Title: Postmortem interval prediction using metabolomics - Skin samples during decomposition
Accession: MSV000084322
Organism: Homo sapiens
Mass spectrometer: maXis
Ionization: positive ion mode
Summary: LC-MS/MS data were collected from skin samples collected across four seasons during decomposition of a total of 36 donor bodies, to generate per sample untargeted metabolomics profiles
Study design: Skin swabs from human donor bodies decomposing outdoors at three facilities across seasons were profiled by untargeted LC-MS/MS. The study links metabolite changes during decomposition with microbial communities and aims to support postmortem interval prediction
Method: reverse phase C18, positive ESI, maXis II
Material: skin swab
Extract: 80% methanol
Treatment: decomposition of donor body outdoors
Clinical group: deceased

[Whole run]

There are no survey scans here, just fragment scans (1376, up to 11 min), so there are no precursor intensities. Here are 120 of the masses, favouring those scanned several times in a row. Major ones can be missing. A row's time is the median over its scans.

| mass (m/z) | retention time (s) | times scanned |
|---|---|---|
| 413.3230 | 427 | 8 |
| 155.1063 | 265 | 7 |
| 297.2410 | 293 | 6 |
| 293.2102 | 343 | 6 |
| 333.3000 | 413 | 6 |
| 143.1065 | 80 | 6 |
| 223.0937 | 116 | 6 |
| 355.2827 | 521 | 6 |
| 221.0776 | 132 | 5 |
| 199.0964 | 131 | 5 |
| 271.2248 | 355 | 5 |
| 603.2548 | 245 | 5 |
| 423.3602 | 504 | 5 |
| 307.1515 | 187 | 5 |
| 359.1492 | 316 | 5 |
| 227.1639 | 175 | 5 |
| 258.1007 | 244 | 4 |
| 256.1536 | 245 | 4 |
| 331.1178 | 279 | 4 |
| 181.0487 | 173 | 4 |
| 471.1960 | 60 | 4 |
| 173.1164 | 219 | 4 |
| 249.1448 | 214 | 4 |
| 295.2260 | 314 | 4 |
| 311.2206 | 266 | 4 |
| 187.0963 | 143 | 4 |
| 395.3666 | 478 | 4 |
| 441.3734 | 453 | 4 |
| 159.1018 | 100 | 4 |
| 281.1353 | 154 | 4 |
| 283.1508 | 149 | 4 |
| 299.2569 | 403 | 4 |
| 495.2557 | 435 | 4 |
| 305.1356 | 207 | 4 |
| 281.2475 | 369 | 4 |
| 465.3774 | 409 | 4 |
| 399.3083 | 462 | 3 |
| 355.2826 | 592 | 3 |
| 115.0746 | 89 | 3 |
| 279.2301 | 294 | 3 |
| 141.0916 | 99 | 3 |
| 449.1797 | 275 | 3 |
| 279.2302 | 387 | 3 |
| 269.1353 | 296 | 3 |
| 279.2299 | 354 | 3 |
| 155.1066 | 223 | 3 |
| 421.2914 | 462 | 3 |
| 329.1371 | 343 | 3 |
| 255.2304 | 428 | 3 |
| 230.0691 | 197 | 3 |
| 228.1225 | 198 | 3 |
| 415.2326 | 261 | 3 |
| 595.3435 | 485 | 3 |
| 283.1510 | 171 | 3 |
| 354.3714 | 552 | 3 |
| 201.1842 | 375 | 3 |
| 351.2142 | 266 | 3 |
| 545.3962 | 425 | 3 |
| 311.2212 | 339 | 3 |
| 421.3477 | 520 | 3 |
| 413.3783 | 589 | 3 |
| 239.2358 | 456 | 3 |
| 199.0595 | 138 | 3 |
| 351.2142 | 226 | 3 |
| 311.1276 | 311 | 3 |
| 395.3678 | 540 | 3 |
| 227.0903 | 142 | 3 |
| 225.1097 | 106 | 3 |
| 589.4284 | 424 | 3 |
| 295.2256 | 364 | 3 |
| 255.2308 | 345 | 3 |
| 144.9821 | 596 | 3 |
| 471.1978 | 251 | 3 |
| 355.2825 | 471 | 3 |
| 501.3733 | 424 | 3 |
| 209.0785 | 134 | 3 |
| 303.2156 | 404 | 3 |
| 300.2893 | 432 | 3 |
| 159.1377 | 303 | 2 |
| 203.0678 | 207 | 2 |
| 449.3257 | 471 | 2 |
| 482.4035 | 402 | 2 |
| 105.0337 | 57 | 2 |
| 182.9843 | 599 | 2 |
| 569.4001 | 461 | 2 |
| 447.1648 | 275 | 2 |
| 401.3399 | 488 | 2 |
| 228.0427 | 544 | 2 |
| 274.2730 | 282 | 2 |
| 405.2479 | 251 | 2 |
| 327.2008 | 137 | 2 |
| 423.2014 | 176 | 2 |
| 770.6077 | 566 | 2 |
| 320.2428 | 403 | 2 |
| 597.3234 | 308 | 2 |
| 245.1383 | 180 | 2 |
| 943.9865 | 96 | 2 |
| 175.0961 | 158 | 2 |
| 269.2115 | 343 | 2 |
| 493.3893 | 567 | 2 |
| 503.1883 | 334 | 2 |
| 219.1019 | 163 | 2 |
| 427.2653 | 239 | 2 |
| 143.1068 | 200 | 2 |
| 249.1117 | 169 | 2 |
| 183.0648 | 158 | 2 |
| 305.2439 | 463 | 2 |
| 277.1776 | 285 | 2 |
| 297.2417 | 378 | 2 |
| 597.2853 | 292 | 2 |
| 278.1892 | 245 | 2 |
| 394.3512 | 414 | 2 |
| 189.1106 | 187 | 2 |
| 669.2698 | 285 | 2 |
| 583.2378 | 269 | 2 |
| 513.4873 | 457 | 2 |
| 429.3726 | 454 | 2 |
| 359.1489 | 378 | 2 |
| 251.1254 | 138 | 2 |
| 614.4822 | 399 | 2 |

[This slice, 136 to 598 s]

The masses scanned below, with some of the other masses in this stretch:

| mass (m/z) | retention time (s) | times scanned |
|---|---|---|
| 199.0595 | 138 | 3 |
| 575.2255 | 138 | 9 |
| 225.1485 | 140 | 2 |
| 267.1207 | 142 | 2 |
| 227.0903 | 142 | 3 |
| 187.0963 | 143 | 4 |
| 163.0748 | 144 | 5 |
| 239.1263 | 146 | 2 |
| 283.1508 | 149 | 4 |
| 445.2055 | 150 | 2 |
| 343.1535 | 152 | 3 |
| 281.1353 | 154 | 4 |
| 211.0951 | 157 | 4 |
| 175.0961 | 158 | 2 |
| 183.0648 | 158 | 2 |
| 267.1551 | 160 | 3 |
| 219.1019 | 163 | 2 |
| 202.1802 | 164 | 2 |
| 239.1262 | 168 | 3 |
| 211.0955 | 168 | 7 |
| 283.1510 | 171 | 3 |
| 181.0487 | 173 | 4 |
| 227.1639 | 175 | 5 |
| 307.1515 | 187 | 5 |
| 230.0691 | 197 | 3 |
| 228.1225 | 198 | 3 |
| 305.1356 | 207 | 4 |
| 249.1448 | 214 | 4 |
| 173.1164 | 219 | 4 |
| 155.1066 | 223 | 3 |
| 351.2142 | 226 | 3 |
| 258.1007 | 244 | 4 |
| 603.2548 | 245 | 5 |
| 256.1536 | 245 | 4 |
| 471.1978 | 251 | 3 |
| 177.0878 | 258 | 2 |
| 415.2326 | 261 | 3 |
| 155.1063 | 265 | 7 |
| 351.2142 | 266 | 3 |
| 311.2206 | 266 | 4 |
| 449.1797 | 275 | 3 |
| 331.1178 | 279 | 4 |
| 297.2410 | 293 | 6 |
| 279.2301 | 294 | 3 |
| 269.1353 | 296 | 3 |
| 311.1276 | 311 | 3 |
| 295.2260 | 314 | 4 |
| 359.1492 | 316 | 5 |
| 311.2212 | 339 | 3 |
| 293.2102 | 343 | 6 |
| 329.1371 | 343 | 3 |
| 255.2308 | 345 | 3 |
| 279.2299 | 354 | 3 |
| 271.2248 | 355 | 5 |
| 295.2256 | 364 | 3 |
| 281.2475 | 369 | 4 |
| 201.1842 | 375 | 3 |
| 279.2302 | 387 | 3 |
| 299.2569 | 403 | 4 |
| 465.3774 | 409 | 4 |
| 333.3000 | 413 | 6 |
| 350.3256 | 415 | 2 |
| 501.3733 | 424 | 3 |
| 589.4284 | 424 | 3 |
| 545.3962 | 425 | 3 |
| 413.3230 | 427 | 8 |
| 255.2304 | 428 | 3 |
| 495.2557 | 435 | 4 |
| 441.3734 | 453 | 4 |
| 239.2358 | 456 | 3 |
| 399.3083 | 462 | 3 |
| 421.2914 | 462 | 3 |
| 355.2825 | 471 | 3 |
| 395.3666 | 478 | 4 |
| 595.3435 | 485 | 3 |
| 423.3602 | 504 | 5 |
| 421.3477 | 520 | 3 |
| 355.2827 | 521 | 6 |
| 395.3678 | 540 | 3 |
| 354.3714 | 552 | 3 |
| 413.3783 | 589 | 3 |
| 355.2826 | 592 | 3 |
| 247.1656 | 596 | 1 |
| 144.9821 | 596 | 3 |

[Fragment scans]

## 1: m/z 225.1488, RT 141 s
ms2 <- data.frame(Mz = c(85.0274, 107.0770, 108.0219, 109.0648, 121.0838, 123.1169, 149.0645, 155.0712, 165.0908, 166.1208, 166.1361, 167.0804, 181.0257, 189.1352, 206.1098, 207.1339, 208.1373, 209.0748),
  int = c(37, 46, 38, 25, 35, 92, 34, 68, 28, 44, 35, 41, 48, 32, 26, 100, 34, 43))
Ion formula probably C13H21O3+. This scan alone may not settle the call.

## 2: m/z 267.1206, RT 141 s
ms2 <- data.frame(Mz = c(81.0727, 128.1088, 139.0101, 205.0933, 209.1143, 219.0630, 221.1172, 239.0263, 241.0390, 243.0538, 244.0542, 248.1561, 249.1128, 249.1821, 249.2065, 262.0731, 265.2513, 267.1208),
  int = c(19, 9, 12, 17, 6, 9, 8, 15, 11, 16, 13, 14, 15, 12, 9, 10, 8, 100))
Ion formula probably C14H19O5+. This scan alone may not settle the call.

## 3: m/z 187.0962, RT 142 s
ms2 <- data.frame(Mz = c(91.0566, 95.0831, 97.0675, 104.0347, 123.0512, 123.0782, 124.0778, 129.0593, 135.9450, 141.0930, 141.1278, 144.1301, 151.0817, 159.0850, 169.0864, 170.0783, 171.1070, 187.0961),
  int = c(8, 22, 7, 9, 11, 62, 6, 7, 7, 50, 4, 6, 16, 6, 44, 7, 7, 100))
Composition C9H15O4+; not identified further. This scan alone may not settle the call.

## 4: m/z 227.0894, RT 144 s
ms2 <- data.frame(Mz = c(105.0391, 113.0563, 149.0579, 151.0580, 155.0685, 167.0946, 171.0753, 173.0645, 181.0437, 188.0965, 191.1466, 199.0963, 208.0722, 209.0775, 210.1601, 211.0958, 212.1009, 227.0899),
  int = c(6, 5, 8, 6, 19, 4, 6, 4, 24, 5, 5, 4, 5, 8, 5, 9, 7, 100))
Ion formula probably C11H15O5+. This scan alone may not settle the call.

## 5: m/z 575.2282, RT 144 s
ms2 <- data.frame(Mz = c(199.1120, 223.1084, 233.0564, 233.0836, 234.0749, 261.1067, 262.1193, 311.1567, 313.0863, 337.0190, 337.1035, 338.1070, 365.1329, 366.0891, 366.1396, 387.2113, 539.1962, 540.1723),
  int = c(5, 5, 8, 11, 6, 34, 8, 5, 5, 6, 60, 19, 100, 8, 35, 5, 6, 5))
Ion C31H36NaO9+, likely [M+Na]+ of C31H36O9; structure open. This scan alone may not settle the call.
Peaks: 199.1120 C14H15O+; 223.1084 C14H16NaO+; 233.0564 C14H10NaO2+; 233.0836 C13H13O4+; 365.1329 C20H22NaO5+

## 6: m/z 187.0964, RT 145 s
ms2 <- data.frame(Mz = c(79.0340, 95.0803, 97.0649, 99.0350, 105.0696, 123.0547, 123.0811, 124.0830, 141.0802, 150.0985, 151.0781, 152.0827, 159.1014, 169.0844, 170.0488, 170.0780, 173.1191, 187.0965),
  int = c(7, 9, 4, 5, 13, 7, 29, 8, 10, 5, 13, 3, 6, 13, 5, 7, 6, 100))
Ion formula probably C9H15O4+.

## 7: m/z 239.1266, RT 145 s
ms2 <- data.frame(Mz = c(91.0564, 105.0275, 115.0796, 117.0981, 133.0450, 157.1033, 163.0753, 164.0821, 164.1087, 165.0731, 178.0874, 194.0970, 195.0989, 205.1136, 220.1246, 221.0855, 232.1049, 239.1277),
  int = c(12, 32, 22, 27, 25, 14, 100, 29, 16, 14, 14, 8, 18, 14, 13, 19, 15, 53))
Ion formula probably C13H19O4+. This scan alone may not settle the call.

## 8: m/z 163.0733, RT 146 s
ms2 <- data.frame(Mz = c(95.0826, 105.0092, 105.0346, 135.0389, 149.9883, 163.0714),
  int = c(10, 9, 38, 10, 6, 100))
Candidate ion formulas, none certain: C10H11O2+ 0.27. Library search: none.

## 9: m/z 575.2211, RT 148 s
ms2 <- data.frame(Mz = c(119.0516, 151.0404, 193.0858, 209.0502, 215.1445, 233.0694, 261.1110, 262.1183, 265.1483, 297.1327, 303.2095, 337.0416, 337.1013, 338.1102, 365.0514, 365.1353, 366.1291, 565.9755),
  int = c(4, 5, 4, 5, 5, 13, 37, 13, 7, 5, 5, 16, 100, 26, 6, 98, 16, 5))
Ion C31H36NaO9+, likely [M+Na]+ of C31H36O9; structure open.
Peaks: 151.0404 C8H7O3+; 193.0858 C11H13O3+; 215.1445 C15H19O+; 337.1013 C18H18NaO5+

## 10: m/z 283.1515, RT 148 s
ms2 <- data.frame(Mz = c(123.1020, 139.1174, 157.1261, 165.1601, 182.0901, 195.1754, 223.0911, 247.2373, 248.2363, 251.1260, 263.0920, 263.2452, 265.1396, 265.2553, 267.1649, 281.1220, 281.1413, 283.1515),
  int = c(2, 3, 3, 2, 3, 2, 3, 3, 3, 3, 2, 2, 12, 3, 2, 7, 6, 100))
Ion formula probably C15H23O5+. This scan alone may not settle the call.

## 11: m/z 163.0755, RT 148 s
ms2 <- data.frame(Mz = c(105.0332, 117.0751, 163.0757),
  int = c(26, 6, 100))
Ion C10H11O2+, likely [M+H]+ of C10H10O2; structure open. This scan alone may not settle the call.
Peaks: 105.0332 C7H5O+ (C3H6O lost); 163.0757 C10H11O2+ precursor
Candidates for C10H10O2 [M+H]+, with the chance of each: 31% Benzoylacetone, CC(=O)CC(=O)c1ccccc1; 15% 1-cyclopenta-2,4-dien-1-ylidene-5-hydroxypent-3-en-2-one, O=C(C=CCO)C=C1C=CC=C1; 8% 2-hydroxy-1-phenylbut-3-en-1-one, C=CC(O)C(=O)c1ccccc1; 46% none of these

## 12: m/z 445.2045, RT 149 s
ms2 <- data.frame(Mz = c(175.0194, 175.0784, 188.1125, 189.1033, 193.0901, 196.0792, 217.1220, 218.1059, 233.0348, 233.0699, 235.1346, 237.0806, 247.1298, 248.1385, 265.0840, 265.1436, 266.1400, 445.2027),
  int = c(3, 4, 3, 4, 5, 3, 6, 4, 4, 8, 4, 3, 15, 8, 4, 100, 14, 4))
Ion C21H33O10+, likely [M+H]+ of C21H32O10; structure open.
Peaks: 217.1220 C14H17O2+; 265.1436 C15H21O4+; 445.2027 C21H33O10+ precursor
Candidates for C21H32O10 [M+H]+, with the chance of each: 43% dihydrophaseic acid 4-O-glucoside, CC(C=CC1(O)C2(C)COC1(C)CC(OC1OC(CO)C(O)C(O)C1O)C2)=CC(=O)O; 57% none of these

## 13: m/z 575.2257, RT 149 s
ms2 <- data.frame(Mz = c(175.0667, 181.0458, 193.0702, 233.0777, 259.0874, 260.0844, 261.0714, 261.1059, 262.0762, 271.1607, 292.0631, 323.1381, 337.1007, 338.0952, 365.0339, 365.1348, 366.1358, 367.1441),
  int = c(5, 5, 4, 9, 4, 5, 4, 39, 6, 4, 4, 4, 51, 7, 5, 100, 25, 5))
Ion formula probably C31H36NaO9+. This scan alone may not settle the call. Some main peaks are unassigned, so the spectrum may be mixed.

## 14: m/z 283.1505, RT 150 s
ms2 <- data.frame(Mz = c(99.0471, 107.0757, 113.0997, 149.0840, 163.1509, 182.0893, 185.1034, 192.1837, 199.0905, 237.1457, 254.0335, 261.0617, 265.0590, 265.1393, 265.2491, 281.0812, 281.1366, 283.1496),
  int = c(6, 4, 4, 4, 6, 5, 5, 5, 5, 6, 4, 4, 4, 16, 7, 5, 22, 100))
Precursor loses H2O to 265.1393, CH2O2 to 237.1457. No formula scored well. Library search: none.

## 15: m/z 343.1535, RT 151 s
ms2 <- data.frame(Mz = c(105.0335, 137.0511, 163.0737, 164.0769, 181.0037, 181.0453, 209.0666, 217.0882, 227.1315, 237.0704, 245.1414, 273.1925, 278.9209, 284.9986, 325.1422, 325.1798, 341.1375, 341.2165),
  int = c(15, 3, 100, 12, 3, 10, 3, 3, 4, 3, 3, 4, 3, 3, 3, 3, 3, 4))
Likely Di(propylene glycol) dibenzoate, CC(COCC(C)OC(=O)c1ccccc1)OC(=O)c1ccccc1 or a close isomer (C20H22O5, [M+H]+). This scan alone may not settle the call.
Peaks: 105.0335 C7H5O+; 163.0737 C10H11O2+
Candidates for C20H22O5 [M+H]+, with the chance of each: 42% Di(propylene glycol) dibenzoate, CC(COCC(C)OC(=O)c1ccccc1)OC(=O)c1ccccc1; 5% 2-(2-benzoyloxypropoxy)propyl benzoate, CC(COC(=O)c1ccccc1)OCC(C)OC(=O)c1ccccc1; 3% 3-(3-benzoyloxypropoxy)propyl benzoate, O=C(OCCCOCCCOC(=O)c1ccccc1)c1ccccc1; 50% none of these

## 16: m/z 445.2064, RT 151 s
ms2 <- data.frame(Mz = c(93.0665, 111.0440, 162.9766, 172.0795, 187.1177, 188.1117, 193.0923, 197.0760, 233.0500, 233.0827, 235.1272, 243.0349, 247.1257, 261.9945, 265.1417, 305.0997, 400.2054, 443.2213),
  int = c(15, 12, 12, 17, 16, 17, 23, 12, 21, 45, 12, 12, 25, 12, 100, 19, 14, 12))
Composition C21H33O10+; not identified further. This scan alone may not settle the call. Some main peaks are unassigned, so the spectrum may be mixed.

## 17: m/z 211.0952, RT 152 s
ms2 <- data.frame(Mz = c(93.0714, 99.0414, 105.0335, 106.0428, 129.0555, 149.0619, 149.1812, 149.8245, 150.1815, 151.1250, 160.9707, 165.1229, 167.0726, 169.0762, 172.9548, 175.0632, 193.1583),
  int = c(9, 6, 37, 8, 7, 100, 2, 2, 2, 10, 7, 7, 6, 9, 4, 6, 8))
Ion formula probably C11H15O4+. This scan alone may not settle the call. Some main peaks are unassigned, so the spectrum may be mixed.

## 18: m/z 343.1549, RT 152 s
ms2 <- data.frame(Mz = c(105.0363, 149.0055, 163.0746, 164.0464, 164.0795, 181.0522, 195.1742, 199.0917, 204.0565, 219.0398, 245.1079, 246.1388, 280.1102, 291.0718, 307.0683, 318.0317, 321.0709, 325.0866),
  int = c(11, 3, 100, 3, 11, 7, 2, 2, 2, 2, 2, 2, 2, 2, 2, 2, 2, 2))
[M+H]+ of C20H22O5; a weak lead is Di(propylene glycol) dibenzoate, CC(COCC(C)OC(=O)c1ccccc1)OC(=O)c1ccccc1 or something close to it. This scan alone may not settle the call.
Peaks: 163.0746 C10H11O2+
Candidates for C20H22O5 [M+H]+, with the chance of each: 38% Di(propylene glycol) dibenzoate, CC(COCC(C)OC(=O)c1ccccc1)OC(=O)c1ccccc1; 4% 2-(2-benzoyloxypropoxy)propyl benzoate, CC(COC(=O)c1ccccc1)OCC(C)OC(=O)c1ccccc1; 58% none of these

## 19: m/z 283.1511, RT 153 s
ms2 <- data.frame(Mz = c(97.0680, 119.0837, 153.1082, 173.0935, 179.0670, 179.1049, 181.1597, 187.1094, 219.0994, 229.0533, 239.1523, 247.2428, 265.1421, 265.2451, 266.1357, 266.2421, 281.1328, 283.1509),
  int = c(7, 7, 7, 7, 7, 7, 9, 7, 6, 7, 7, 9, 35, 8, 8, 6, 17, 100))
Ion formula probably C15H23O5+. This scan alone may not settle the call.

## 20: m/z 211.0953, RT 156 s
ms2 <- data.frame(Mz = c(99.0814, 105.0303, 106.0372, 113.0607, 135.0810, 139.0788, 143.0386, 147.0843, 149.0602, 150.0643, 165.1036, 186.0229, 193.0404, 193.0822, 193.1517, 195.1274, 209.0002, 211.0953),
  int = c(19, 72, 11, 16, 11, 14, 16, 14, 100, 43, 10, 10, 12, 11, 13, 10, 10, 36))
Ion formula probably C11H15O4+.

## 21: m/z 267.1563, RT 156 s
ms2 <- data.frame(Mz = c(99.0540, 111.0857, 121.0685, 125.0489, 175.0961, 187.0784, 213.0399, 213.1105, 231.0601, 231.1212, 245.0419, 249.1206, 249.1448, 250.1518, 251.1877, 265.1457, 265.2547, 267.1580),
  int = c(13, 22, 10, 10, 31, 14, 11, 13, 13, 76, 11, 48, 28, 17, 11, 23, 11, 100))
Ion formula probably C15H23O4+. This scan alone may not settle the call.

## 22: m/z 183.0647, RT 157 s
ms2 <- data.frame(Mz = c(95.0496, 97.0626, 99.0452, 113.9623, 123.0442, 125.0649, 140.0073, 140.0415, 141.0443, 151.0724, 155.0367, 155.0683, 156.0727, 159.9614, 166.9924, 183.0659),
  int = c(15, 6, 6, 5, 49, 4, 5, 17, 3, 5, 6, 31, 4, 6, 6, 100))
Composition C9H11O4+; not identified further. This scan alone may not settle the call.

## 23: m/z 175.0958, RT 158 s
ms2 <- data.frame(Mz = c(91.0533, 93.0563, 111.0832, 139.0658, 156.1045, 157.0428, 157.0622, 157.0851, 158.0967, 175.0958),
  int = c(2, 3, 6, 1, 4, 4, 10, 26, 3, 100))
Ion C8H15O4+, likely [M+H]+ of C8H14O4; structure open.
Peaks: 91.0533 C7H7+; 93.0563 C3H9O3+ (C5H6O lost); 157.0851 C8H13O3+ (H2O lost); 175.0958 C8H15O4+ precursor
Candidates for C8H14O4 [M+H]+, with the chance of each: 31% Suberic acid, O=C(O)CCCCCCC(=O)O; 5% 2,3-dihydroxypropyl 3-methylbut-2-enoate, CC(C)=CC(=O)OCC(O)CO; 64% none of these

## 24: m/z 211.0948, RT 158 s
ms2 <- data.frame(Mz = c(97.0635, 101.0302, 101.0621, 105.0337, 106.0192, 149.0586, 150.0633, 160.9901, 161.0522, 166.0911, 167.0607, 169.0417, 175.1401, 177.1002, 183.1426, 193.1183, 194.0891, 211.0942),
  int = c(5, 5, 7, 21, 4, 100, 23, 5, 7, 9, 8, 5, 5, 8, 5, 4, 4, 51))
Likely 2-(2-Hydroxyethoxy)ethyl benzoate, O=C(OCCOCCO)c1ccccc1 (C11H14O4, [M+H]+). Likely class: Benzene and substituted derivatives. This scan alone may not settle the call.
Peaks: 97.0635 C6H9O+; 105.0337 C7H5O+ benzoyl; 149.0586 C9H9O2+ (*CCOC(=O)c1ccccc1); 211.0942 C11H15O4+ precursor
Candidates for C11H14O4 [M+H]+, with the chance of each: 74% 2-(2-Hydroxyethoxy)ethyl benzoate, O=C(OCCOCCO)c1ccccc1; 26% none of these

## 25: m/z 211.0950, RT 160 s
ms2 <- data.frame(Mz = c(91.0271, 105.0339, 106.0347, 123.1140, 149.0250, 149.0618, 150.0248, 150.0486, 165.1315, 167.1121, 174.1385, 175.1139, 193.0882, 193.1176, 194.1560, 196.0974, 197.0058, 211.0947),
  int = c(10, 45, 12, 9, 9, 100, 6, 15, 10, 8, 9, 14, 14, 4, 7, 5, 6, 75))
Ion formula probably C11H15O4+. This scan alone may not settle the call.

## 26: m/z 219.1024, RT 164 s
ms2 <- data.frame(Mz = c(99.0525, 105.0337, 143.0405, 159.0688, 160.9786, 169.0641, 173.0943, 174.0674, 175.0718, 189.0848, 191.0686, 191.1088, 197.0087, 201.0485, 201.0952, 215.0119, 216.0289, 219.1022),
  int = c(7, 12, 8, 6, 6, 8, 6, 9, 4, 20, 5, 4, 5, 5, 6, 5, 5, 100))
Ion formula probably C13H15O3+. This scan alone may not settle the call.

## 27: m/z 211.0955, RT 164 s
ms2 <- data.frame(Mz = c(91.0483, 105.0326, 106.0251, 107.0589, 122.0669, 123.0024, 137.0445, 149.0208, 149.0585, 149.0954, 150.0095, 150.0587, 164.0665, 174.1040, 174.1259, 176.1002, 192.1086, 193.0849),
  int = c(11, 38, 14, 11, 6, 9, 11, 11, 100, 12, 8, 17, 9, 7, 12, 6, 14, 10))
Ion C11H15O4+, likely [M+H]+ of C11H14O4; structure open.
Peaks: 105.0326 C7H5O+; 149.0585 C9H9O2+ (C2H6O2 lost); 149.0954 C10H13O+ (CH2O3 lost); 193.0849 C11H13O3+ (H2O lost)
Candidates for C11H14O4 [M+H]+, with the chance of each: 37% 2-(2-Hydroxyethoxy)ethyl benzoate, O=C(OCCOCCO)c1ccccc1; 63% none of these

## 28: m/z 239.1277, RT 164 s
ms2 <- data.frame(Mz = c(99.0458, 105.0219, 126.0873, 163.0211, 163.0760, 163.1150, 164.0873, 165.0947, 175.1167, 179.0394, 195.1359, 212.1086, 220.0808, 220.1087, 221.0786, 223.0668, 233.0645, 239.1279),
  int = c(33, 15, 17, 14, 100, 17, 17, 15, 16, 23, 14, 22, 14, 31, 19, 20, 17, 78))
Ion formula probably C13H19O4+.

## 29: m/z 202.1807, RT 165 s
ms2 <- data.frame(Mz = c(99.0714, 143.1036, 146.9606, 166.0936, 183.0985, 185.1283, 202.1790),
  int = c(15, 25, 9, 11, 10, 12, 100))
Composition C11H24NO2+; not identified further. This scan alone may not settle the call.

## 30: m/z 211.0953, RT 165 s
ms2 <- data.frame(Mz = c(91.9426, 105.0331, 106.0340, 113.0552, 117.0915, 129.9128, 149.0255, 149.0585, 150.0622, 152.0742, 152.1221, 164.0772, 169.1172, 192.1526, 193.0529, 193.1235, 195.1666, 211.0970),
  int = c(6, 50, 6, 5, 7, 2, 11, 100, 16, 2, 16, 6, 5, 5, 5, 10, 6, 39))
Likely 2-(2-Hydroxyethoxy)ethyl benzoate, O=C(OCCOCCO)c1ccccc1 (C11H14O4, [M+H]+). Likely class: Benzene and substituted derivatives. This scan alone may not settle the call.
Peaks: 105.0331 C7H5O+ benzoyl; 149.0585 C9H9O2+ (*CCOC(=O)c1ccccc1); 211.0970 C11H15O4+ precursor
Candidates for C11H14O4 [M+H]+, with the chance of each: 76% 2-(2-Hydroxyethoxy)ethyl benzoate, O=C(OCCOCCO)c1ccccc1; 24% none of these

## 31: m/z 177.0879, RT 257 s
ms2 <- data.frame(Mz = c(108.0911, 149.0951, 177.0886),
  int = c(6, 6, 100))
Composition C9H14NaO2+; not identified further. This ion alone may not settle the call.
Peaks: 149.0951 C8H14NaO+ (CO lost); 177.0886 C9H14NaO2+ precursor

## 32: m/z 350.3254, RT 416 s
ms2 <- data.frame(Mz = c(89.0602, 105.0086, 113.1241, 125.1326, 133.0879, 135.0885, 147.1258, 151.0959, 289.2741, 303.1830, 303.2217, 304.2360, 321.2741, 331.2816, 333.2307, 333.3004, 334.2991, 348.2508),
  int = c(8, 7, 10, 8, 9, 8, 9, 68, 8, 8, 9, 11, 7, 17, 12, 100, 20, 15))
Ion C19H44NO4+, likely [M+NH4]+ of C19H40O4; structure open. Likely class: Organooxygen compounds.
Peaks: 125.1326 C9H17+; 151.0959 C6H15O4+; 289.2741 C17H37O3+ (C2H7NO lost); 333.3004 C19H41O4+ (NH3 lost); 334.2991 C18H40NO4+ (CH4 lost)
Candidates for C19H40O4 [M+NH4]+, with the chance of each: 50% 2-[2-(2-tridecoxyethoxy)ethoxy]ethanol, CCCCCCCCCCCCCOCCOCCOCCO; 8% 2-[2-[2-(11-methyldodecoxy)ethoxy]ethoxy]ethanol, CC(C)CCCCCCCCCCOCCOCCOCCO; 42% none of these

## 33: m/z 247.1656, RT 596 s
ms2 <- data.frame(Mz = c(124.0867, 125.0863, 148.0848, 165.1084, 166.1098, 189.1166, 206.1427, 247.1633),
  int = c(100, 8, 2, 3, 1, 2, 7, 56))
Level 2: C11H19NO4 | [M+NH4]+ | O=C(O)CCC(NC1CCCCC1)C(=O)O Alternative with the same formula: CC(=O)OCC(NC1CCCCC1)C(=O)O.

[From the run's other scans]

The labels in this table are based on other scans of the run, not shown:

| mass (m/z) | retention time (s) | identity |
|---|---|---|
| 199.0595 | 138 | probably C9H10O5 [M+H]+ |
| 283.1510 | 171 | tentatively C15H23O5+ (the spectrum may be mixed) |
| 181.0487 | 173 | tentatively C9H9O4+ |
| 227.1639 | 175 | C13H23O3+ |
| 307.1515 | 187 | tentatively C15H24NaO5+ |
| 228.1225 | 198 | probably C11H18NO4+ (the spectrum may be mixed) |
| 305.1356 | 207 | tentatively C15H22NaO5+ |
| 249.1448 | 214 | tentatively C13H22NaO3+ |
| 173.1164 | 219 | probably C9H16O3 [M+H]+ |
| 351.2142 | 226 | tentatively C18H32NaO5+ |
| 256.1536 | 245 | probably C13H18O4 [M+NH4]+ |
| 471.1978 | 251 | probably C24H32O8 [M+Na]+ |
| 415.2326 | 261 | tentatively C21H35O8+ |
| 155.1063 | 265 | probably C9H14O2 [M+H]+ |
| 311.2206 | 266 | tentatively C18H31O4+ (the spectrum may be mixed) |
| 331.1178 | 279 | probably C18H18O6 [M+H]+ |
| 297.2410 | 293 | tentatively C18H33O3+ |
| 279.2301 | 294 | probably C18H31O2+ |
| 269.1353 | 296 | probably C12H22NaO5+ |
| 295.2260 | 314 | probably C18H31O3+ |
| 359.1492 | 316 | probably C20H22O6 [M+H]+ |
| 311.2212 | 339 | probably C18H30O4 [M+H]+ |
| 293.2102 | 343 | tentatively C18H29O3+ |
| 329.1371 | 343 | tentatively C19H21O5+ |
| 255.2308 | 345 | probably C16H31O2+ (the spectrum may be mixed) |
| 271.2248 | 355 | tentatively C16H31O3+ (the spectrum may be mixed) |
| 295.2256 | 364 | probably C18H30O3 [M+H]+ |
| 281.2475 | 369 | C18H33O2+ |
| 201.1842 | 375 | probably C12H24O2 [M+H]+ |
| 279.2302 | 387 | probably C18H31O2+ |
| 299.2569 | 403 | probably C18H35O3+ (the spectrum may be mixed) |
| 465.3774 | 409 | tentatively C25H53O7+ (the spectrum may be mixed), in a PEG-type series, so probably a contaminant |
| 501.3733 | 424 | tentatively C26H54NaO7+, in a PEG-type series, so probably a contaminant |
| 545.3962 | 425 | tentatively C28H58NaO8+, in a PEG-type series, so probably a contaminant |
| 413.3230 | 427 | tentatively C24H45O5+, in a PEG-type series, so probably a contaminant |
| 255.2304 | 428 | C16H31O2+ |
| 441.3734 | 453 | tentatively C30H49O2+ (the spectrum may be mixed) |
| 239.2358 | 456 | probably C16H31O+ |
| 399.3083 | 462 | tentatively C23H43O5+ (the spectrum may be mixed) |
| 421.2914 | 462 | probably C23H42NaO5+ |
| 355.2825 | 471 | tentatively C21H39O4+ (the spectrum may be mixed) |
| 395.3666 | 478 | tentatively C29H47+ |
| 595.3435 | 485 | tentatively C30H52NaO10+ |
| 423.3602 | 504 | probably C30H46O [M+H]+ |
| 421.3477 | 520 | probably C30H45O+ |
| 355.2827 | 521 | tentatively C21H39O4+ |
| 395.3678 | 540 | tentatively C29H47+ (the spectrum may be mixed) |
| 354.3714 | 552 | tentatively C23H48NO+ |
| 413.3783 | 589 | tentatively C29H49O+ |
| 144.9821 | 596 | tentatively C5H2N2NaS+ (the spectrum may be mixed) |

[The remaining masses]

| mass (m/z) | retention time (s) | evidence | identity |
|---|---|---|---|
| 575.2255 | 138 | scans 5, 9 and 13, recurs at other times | probably C31H36O9 [M+Na]+ (perhaps background, or a peak's tail) |
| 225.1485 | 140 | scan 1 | tentatively C13H21O3+ |
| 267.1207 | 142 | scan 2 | tentatively C14H19O5+ |
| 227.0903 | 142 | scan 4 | tentatively C11H15O5+ |
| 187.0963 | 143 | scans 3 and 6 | probably C9H15O4+ |
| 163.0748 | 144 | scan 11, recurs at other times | probably C10H10O2 [M+H]+ (perhaps background, or a peak's tail) |
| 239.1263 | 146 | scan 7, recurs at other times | tentatively C13H19O4+ (perhaps background, or a peak's tail) |
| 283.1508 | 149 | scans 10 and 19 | tentatively C15H23O5+ |
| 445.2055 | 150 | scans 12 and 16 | probably C21H32O10 [M+H]+ |
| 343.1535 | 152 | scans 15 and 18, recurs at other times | likely Di(propylene glycol) dibenzoate or an isomer, C20H22O5 [M+H]+, usually a lab contaminant (perhaps background, or a peak's tail) |
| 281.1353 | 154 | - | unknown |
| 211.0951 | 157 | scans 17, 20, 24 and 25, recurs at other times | likely 2-(2-Hydroxyethoxy)ethyl benzoate, C11H14O4 [M+H]+, usually a lab contaminant (perhaps background, or a peak's tail) |
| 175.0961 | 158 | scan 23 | probably C8H14O4 [M+H]+ |
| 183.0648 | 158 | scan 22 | probably C9H11O4+ |
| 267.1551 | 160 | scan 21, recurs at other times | tentatively C15H23O4+ (perhaps background, or a peak's tail) |
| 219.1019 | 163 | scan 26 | tentatively C13H15O3+ |
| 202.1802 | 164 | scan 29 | probably C11H24NO2+ |
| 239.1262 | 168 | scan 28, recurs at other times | tentatively C13H19O4+ (perhaps background, or a peak's tail) |
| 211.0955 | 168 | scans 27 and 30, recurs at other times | likely 2-(2-Hydroxyethoxy)ethyl benzoate, C11H14O4 [M+H]+, usually a lab contaminant (perhaps background, or a peak's tail) |
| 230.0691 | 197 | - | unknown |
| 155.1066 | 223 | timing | probably [M+H-H2O]+ of the molecule that gives 173.1164 (C9H16O3) |
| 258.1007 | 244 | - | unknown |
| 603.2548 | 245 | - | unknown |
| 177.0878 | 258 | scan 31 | probably C9H14NaO2+ |
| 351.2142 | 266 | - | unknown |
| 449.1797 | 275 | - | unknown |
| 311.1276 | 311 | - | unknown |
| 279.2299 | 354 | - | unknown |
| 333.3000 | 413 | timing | probably [M+H]+ of the molecule that gives 350.3256 (C19H40O4), in a PEG-type series, so probably a contaminant |
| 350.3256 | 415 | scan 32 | probably C19H40O4 [M+NH4]+, in a PEG-type series, so probably a contaminant |
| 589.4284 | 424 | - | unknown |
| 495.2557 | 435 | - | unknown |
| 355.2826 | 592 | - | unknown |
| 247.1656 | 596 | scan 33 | putatively O=C(O)CCC(NC1CCCCC1)C(=O)O or an isomer, C11H19NO4 [M+NH4]+ |

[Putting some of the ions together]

- At 219 s, 2 masses probably come from one molecule, C9H16O3: 173.1164 [M+H]+ and 155.1066 [M+H-H2O]+.
- At 415 s, 2 masses probably come from one molecule, C19H40O4, in a PEG-type series, so probably a contaminant: 350.3256 [M+NH4]+ and 333.3000 [M+H]+.